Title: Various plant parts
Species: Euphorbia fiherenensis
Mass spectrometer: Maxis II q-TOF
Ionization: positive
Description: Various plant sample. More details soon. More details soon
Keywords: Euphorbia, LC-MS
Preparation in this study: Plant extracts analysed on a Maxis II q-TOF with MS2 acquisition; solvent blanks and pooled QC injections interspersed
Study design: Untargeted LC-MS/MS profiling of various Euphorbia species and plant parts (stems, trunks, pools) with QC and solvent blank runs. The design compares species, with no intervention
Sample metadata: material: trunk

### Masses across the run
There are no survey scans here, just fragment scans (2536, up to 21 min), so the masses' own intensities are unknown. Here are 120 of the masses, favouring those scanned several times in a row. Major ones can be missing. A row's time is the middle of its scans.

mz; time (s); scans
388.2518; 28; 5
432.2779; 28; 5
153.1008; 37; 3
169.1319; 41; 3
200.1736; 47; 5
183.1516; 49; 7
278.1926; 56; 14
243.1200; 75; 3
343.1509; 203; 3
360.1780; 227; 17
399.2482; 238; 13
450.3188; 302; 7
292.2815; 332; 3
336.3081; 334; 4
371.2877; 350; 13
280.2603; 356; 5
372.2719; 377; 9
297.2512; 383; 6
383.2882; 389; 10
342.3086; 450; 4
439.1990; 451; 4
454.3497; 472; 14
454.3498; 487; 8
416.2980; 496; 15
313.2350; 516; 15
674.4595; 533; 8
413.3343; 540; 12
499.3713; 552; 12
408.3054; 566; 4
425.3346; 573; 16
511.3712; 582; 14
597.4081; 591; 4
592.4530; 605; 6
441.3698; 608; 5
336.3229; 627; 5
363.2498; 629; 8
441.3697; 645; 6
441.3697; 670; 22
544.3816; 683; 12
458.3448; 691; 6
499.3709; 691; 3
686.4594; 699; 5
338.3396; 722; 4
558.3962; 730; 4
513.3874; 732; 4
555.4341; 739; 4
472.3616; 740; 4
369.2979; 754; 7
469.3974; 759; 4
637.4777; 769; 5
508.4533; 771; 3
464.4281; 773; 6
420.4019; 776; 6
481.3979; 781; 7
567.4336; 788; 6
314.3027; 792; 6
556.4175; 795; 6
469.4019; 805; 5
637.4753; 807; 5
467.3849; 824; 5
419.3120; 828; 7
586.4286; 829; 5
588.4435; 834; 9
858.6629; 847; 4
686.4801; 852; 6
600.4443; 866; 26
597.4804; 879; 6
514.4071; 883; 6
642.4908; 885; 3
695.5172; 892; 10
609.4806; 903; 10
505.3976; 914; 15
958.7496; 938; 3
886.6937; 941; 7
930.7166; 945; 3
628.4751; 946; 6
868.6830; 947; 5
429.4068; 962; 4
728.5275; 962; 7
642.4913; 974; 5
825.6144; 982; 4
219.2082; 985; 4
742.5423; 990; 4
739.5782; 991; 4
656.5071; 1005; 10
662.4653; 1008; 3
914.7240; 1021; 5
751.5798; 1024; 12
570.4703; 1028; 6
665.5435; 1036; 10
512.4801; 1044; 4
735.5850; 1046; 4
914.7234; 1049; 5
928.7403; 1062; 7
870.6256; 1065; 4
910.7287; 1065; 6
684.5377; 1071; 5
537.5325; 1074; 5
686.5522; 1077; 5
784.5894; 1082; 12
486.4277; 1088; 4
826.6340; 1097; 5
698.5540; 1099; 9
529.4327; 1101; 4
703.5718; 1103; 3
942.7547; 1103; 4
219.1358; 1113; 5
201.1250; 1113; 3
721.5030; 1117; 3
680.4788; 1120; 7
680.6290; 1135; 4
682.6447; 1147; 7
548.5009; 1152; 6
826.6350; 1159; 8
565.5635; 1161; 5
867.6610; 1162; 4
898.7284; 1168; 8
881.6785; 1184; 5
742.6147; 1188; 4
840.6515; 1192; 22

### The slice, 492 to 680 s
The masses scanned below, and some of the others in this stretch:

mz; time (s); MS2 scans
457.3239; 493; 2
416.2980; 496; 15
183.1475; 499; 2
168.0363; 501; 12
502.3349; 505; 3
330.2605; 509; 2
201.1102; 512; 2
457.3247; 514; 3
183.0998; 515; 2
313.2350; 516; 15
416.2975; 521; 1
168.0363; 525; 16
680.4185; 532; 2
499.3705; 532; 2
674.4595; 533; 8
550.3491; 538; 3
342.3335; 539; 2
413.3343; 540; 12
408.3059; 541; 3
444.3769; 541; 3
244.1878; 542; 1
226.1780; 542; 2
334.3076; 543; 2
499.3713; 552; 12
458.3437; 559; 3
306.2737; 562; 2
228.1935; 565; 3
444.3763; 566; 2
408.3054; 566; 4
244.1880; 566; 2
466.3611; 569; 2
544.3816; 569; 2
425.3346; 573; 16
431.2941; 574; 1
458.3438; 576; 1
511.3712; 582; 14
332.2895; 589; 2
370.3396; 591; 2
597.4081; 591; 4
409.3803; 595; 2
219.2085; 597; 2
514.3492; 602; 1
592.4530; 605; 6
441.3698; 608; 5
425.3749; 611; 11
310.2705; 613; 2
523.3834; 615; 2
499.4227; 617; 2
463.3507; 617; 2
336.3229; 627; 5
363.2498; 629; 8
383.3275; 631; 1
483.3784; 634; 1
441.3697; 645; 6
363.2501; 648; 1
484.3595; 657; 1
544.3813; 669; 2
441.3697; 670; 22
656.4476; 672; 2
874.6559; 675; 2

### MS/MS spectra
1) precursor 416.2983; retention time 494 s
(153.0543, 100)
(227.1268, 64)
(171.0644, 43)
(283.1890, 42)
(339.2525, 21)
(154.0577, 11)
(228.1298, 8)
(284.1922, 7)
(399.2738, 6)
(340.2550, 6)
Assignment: Ion C22H42NO6+, likely [M+NH4]+ of C22H38O6; structure open. Confidence 0.81.
Assigned peaks:
  399.2738 C22H39O6+ (NH3 lost)
  339.2525 C20H35O4+ (C2H7NO2 lost)
  283.1890 C16H27O4+ (C6H15NO2 lost)
  227.1268 C12H19O4+ (C10H23NO2 lost)
  171.0644 C8H11O4+
  153.0543 C8H9O3+

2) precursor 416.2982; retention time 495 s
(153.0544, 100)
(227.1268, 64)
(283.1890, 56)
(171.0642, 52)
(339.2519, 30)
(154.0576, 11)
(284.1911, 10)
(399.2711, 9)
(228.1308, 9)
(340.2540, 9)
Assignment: Ion C22H42NO6+, likely [M+NH4]+ of C22H38O6; structure open. Confidence 0.81.
Assigned peaks:
  399.2711 C22H39O6+ (NH3 lost)
  339.2519 C20H35O4+ (C2H7NO2 lost)
  283.1890 C16H27O4+ (C6H15NO2 lost)
  227.1268 C12H19O4+ (C10H23NO2 lost)
  171.0642 C8H11O4+
  153.0544 C8H9O3+

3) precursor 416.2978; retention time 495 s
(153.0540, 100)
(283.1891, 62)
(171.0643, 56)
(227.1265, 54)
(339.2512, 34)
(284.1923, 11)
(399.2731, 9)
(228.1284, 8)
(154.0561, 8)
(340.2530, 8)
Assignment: Ion C22H42NO6+, likely [M+NH4]+ of C22H38O6; structure open. Confidence 0.81.
Assigned peaks:
  399.2731 C22H39O6+ (NH3 lost)
  339.2512 C20H35O4+ (C2H7NO2 lost)
  283.1891 C16H27O4+ (C6H15NO2 lost)
  227.1265 C12H19O4+ (C10H23NO2 lost)
  171.0643 C8H11O4+
  153.0540 C8H9O3+

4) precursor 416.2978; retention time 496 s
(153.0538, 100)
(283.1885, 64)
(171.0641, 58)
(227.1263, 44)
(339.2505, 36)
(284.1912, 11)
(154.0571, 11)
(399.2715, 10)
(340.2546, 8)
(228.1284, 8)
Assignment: Ion C22H42NO6+, likely [M+NH4]+ of C22H38O6; structure open. Confidence 0.81.
Assigned peaks:
  399.2715 C22H39O6+ (NH3 lost)
  339.2505 C20H35O4+ (C2H7NO2 lost)
  283.1885 C16H27O4+ (C6H15NO2 lost)
  227.1263 C12H19O4+ (C10H23NO2 lost)
  171.0641 C8H11O4+
  153.0538 C8H9O3+

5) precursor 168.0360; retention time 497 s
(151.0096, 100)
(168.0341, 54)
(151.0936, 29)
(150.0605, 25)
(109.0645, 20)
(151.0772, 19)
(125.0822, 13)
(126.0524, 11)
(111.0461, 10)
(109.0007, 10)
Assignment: Mass differences fit NH3 to 151.0096.

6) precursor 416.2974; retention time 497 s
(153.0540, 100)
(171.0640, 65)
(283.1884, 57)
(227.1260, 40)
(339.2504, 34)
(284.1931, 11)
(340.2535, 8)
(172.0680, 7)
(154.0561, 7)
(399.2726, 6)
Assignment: Ion C22H42NO6+, likely [M+NH4]+ of C22H38O6; structure open. Confidence 0.81.
Assigned peaks:
  399.2726 C22H39O6+ (NH3 lost)
  339.2504 C20H35O4+ (C2H7NO2 lost)
  283.1884 C16H27O4+ (C6H15NO2 lost)
  227.1260 C12H19O4+ (C10H23NO2 lost)
  171.0640 C8H11O4+
  153.0540 C8H9O3+

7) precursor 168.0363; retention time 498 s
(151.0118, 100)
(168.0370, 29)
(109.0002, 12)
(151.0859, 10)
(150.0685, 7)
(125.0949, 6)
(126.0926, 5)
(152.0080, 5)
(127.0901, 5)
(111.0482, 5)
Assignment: Candidate ion formulas, none certain: C4H7N3NaO3+ 0.20.

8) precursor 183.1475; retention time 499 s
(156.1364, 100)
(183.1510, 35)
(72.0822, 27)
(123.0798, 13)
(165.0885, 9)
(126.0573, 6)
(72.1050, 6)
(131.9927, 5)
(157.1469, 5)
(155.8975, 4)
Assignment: Ion C10H19N2O+, likely [M+H]+ of C10H18N2O; structure open. A better scan would help confirm this. Confidence 0.92.
Ranked candidates:
  N-(1-cyano-2-methylpropyl)-3-methylbutanamide, CC(C)CC(=O)NC(C#N)C(C)C as [M+H]+, p=7%
  Valrocemide, CCCC(CCC)C(=O)NCC(N)=O as [M+H-H2O]+, p=4%
  N-(1-cyano-2-methylpropyl)-2,2-dimethylpropanamide, CC(C)C(C#N)NC(=O)C(C)(C)C as [M+H]+, p=3%
  none of these, p=86%
Assigned peaks:
  156.1364 C9H18NO+ (HCN lost)
  123.0798 C8H11O+ (C2H8N2 lost)
  72.0822 C4H10N+ (C6H9NO lost)

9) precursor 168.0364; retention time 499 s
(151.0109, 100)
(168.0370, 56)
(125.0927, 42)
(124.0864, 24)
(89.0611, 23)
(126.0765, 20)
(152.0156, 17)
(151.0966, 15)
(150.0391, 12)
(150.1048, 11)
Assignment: Mass differences fit NH3 to 151.0109.

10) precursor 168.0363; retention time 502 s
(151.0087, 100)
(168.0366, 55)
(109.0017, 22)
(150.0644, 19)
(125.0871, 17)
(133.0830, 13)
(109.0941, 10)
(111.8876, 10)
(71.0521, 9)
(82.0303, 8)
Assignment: Mass differences fit NH3 to 151.0087.

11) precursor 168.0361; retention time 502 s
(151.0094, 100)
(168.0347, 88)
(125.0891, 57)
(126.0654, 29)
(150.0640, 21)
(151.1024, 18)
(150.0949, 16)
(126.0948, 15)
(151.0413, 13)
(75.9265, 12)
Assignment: Mass differences fit NH3 to 151.0094.

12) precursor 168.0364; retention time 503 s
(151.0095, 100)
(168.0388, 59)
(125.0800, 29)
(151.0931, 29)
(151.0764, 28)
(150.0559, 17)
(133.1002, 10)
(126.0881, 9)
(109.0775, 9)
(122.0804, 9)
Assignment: Mass differences fit NH3 to 151.0095.

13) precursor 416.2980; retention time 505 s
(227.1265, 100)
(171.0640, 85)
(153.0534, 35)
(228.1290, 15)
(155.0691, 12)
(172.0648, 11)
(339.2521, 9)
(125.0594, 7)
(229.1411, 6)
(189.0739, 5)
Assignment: Composition C22H42NO6+; not identified further. Confidence 0.92. Likely class: Carboxylic acids and derivatives. A better scan would help confirm this.
Assigned peaks:
  339.2521 C20H35O4+ (C2H7NO2 lost)
  229.1411 C12H21O4+ (C10H21NO2 lost)
  227.1265 C12H19O4+ (C10H23NO2 lost)
  189.0739 C8H13O5+
  171.0640 C8H11O4+
  155.0691 C8H11O3+
  153.0534 C8H9O3+
  125.0594 C7H9O2+

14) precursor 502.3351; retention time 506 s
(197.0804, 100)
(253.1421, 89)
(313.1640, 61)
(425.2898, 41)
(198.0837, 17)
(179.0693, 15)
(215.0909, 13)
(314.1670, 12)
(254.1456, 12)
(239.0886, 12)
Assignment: Candidate ion formulas, none certain: C24H49NNaO8+ 0.21.

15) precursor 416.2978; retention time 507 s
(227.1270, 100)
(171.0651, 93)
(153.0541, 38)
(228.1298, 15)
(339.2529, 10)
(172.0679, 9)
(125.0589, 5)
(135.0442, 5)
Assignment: Composition C22H42NO6+; not identified further. Confidence 0.92. Likely class: Carboxylic acids and derivatives. A better scan would help confirm this.
Assigned peaks:
  339.2529 C20H35O4+ (C2H7NO2 lost)
  227.1270 C12H19O4+ (C10H23NO2 lost)
  171.0651 C8H11O4+
  153.0541 C8H9O3+
  135.0442 C8H7O2+
  125.0589 C7H9O2+

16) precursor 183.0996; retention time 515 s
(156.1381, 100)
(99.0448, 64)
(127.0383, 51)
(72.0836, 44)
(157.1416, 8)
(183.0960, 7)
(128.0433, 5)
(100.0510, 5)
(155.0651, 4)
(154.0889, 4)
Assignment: Ion formula probably C10H15O3+. Possibly formed in the source.

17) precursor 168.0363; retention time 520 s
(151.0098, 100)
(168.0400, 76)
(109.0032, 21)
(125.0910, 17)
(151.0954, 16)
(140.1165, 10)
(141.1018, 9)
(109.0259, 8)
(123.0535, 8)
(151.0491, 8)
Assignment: Mass differences fit NH3 to 151.0098. Candidate ion formulas, none certain: C4H7N3NaO3+ 0.11.

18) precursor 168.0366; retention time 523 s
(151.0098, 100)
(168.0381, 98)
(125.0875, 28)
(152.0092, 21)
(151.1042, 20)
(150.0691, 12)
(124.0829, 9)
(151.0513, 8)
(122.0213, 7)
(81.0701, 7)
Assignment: Mass differences fit NH3 to 151.0098.

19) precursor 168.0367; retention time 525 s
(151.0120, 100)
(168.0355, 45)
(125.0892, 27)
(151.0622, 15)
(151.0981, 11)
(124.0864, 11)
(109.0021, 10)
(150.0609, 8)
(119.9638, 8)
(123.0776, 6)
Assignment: Candidate ion formulas, none certain: C4H7N3NaO3+ 0.11.

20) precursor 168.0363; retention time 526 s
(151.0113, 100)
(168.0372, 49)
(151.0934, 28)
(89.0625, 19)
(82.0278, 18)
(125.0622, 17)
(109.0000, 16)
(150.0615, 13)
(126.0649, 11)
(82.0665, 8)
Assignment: Candidate ion formulas, none certain: C4H7N3NaO3+ 0.08.

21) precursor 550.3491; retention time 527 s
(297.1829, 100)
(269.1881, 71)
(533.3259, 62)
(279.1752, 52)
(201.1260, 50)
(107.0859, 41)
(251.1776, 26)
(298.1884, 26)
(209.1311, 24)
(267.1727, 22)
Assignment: Mass differences fit NH3 to 533.3259. Candidate ion formulas, none certain: C29H48N3O7+ 0.72; C27H53NO8P+ 0.16; C26H52N3O7S+ 0.08. If C29H48N3O7+: fragments: 533.3259 C29H45N2O7+, 279.1752 C20H23O+, 209.1311 C16H17+, 201.1260 C14H17O+, 107.0859 C8H11+.

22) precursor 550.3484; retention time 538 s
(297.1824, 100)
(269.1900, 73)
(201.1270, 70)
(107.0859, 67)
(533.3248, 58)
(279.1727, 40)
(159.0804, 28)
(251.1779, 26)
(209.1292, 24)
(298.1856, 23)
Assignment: Mass differences fit NH3 to 533.3248. Candidate ion formulas, none certain: C29H48N3O7+ 0.60. If C29H48N3O7+: peaks explained: 533.3248 C29H45N2O7+, 269.1900 C19H25O+, 209.1292 C11H17N2O2+, 201.1270 C14H17O+, 159.0804 C11H11O+, 107.0859 C8H11+.

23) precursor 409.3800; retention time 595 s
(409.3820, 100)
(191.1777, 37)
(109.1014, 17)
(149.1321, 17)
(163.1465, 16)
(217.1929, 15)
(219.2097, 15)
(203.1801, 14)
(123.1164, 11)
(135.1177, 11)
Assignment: Composition C30H49+; not identified further. Confidence 1.00.
Ranked candidates:
  beta-amyrin, CC1(C)CCC2(C)CCC3(C)C(=CCC4C5(C)CCC(O)C(C)(C)C5CCC43C)C2C1 as [M+H-H2O]+, p=7%
  Dammarenediol II, CC(C)=CCCC(C)(O)C1CCC2(C)C1CCC1C3(C)CCC(O)C(C)(C)C3CCC12C as [M+H-2H2O]+, p=6%
  none of these, p=87%
Assigned peaks:
  409.3820 precursor
  219.2097 C16H27+ (C14H22 lost)
  217.1929 C16H25+ (C14H24 lost)
  203.1801 C15H23+
  191.1777 C14H23+
  163.1465 C12H19+
  149.1321 C11H17+
  135.1177 C10H15+
  123.1164 C9H15+
  109.1014 C8H13+

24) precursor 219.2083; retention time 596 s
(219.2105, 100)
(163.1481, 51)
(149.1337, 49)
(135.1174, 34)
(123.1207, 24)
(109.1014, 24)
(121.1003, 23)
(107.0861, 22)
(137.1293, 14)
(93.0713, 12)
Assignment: Composition C16H27+; not identified further. Confidence 1.00.
Assigned peaks:
  219.2105 precursor
  163.1481 C12H19+ (C4H8 lost)
  149.1337 C11H17+ (C5H10 lost)
  135.1174 C10H15+ (C6H12 lost)
  121.1003 C9H13+ (C7H14 lost)
  109.1014 C8H13+ (C8H14 lost)
  107.0861 C8H11+ (C8H16 lost)
  93.0713 C7H9+ (C9H18 lost)

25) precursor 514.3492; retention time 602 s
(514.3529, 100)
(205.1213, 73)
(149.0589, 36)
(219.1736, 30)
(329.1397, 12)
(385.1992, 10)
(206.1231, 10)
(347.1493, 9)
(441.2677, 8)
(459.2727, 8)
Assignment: Ion C31H48NO5+, likely [M+NH4]+ of C31H44O5; structure open. Confidence 0.84.
Ranked candidates for C31H44O5 [M+NH4]+:
  Cc1cc(CCC(=O)O)cc(C(C)(C)C)c1OC(=O)CCc1cc(C(C)(C)C)c(O)c(C(C)(C)C)c1, p=14%
  none of these, p=86%
Assigned peaks:
  514.3529 precursor
  441.2677 C27H37O5+ (C4H11N lost)
  385.1992 C23H29O5+ (C8H19N lost)
  329.1397 C19H21O5+ (C12H27N lost)
  219.1736 C15H23O+
  205.1213 C13H17O2+
  149.0589 C9H9O2+

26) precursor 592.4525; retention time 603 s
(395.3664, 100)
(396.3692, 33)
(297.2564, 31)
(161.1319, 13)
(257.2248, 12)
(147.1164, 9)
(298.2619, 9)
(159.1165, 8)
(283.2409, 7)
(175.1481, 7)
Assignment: [M+NH4]+ of C35H58O6: Stigmasterol glucoside, CCC(C=CC(C)C1CCC2C3CC=C4CC(OC5OC(CO)C(O)C(O)C5O)CCC4(C)C3CCC12C)C(C)C, or an isomer much like it. Confidence 1.00.
Ranked candidates for C35H58O6 [M+NH4]+:
  Stigmasterol glucoside, CCC(C=CC(C)C1CCC2C3CC=C4CC(OC5OC(CO)C(O)C(O)C5O)CCC4(C)C3CCC12C)C(C)C, p=42%
  none of these, p=58%
Assigned peaks:
  395.3664 C29H47+ (C6H15NO6 lost)
  297.2564 C22H33+
  283.2409 C21H31+
  257.2248 C19H29+
  175.1481 C13H19+
  161.1319 C12H17+
  159.1165 C12H15+
  147.1164 C11H15+

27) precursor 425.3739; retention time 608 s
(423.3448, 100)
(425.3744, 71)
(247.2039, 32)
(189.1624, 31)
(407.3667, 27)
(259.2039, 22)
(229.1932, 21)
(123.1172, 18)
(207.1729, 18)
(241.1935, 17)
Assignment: Ion formula probably C30H49O+. Possibly formed in the source. Confidence 0.53.
Assigned peaks:
  425.3744 precursor
  407.3667 C30H47+ (H2O lost)
  259.2039 C18H27O+ (C12H22 lost)
  247.2039 C17H27O+ (C13H22 lost)
  241.1935 C18H25+ (C12H24O lost)
  229.1932 C17H25+ (C13H24O lost)
  207.1729 C14H23O+
  189.1624 C14H21+
  123.1172 C9H15+

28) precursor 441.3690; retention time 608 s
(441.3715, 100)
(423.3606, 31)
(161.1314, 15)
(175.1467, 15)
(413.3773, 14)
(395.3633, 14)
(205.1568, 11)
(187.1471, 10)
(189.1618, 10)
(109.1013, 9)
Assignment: Composition C30H49O2+; not identified further. Confidence 1.00. Likely class: Prenol lipids.
Assigned peaks:
  441.3715 precursor
  423.3606 C30H47O+ (H2O lost)
  413.3773 C29H49O+ (CO lost)
  395.3633 C29H47+ (CH2O2 lost)
  205.1568 C14H21O+
  189.1618 C14H21+
  187.1471 C14H19+
  175.1467 C13H19+
  161.1314 C12H17+
  109.1013 C8H13+

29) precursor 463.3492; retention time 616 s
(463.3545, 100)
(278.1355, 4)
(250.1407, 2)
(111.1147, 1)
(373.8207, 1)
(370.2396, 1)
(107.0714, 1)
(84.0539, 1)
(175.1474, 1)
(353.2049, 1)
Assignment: Ion formula probably C30H48NaO2+. Another ion of the same compound would help confirm this.

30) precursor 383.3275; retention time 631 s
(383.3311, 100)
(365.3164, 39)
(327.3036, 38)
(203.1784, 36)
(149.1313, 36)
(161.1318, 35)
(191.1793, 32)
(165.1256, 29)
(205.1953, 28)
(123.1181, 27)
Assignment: Composition C27H43O+; not identified further. Confidence 0.95.
Assigned peaks:
  383.3311 precursor
  365.3164 C27H41+ (H2O lost)
  327.3036 C24H39+ (C3H4O lost)
  205.1953 C15H25+ (C12H18O lost)
  203.1784 C15H23+ (C12H20O lost)
  191.1793 C14H23+ (C13H20O lost)
  165.1256 C11H17O+
  161.1318 C12H17+
  149.1313 C11H17+
  123.1181 C9H15+

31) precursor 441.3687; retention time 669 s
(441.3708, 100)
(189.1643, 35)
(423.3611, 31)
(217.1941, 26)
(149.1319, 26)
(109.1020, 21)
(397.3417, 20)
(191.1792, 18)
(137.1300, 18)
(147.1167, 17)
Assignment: Ion formula probably C30H49O2+. Confidence 0.77.
Assigned peaks:
  441.3708 precursor
  423.3611 C30H47O+ (H2O lost)
  397.3417 C28H45O+ (C2H4O lost)
  217.1941 C16H25+
  191.1792 C14H23+
  189.1643 C14H21+
  149.1319 C11H17+
  147.1167 C11H15+
  109.1020 C8H13+

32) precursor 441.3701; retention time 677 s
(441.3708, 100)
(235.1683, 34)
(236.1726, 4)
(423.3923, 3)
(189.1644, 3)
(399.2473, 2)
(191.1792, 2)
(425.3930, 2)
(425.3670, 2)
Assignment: Ion C30H49O2+, likely [M+H]+ of C30H48O2; structure open. Confidence 0.86. Likely class: Prenol lipids. A better scan would help confirm this.
Assigned peaks:
  441.3708 precursor
  235.1683 C15H23O2+
  191.1792 C14H23+
  189.1644 C14H21+

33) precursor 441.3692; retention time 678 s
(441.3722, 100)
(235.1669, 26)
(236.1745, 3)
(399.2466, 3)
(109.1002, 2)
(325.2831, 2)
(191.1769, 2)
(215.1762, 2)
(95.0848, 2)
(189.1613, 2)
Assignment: Ion C30H49O2+, likely [M+H]+ of C30H48O2; structure open. Confidence 0.87. Likely class: Prenol lipids. A better scan would help confirm this.
Assigned peaks:
  235.1669 C15H23O2+
  191.1769 C14H23+
  189.1613 C14H21+
  109.1002 C8H13+
  95.0848 C7H11+

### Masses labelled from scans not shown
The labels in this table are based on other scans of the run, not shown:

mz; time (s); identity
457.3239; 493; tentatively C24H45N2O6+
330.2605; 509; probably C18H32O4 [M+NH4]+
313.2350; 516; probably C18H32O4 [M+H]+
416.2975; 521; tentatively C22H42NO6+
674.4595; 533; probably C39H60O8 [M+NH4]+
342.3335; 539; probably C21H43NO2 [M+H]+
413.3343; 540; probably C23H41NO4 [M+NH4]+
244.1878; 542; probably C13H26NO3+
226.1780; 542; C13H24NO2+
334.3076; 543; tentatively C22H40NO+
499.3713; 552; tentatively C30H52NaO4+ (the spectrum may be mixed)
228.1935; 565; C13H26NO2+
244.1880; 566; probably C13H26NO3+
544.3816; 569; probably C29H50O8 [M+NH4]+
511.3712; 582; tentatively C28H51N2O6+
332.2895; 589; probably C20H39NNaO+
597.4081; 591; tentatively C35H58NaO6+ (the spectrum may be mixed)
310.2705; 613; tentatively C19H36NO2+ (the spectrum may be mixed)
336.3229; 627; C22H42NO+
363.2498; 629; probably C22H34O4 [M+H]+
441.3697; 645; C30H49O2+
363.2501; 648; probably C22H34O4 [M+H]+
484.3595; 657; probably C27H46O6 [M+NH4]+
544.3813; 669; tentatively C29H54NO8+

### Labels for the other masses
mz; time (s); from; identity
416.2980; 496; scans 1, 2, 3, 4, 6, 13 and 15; probably C22H38O6 [M+NH4]+
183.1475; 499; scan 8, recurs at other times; probably C10H18N2O [M+H]+ (perhaps background, or a peak's tail)
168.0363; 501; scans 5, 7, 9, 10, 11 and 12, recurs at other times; unlabelled (perhaps background, or a peak's tail)
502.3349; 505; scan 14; unlabelled
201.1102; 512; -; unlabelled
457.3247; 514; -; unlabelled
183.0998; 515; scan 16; tentatively C10H15O3+
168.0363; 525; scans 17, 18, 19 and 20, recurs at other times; unlabelled (perhaps background, or a peak's tail)
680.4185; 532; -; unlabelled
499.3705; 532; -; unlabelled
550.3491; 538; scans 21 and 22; unlabelled
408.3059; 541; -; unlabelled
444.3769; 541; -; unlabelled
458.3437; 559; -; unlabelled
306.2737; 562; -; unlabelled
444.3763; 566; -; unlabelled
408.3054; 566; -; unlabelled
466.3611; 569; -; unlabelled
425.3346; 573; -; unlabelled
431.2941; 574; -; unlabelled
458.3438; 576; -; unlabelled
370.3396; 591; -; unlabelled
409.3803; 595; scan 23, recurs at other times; C30H49+ (perhaps background, or a peak's tail)
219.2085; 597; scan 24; C16H27+
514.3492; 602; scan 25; probably C31H44O5 [M+NH4]+
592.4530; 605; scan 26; Stigmasterol glucoside or an isomer, C35H58O6 [M+NH4]+
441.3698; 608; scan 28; C30H49O2+
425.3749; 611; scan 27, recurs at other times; tentatively C30H49O+ (perhaps background, or a peak's tail)
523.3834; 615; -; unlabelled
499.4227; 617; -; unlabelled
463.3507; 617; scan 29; tentatively C30H48NaO2+
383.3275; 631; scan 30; C27H43O+
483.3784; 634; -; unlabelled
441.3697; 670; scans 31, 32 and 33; probably C30H48O2 [M+H]+
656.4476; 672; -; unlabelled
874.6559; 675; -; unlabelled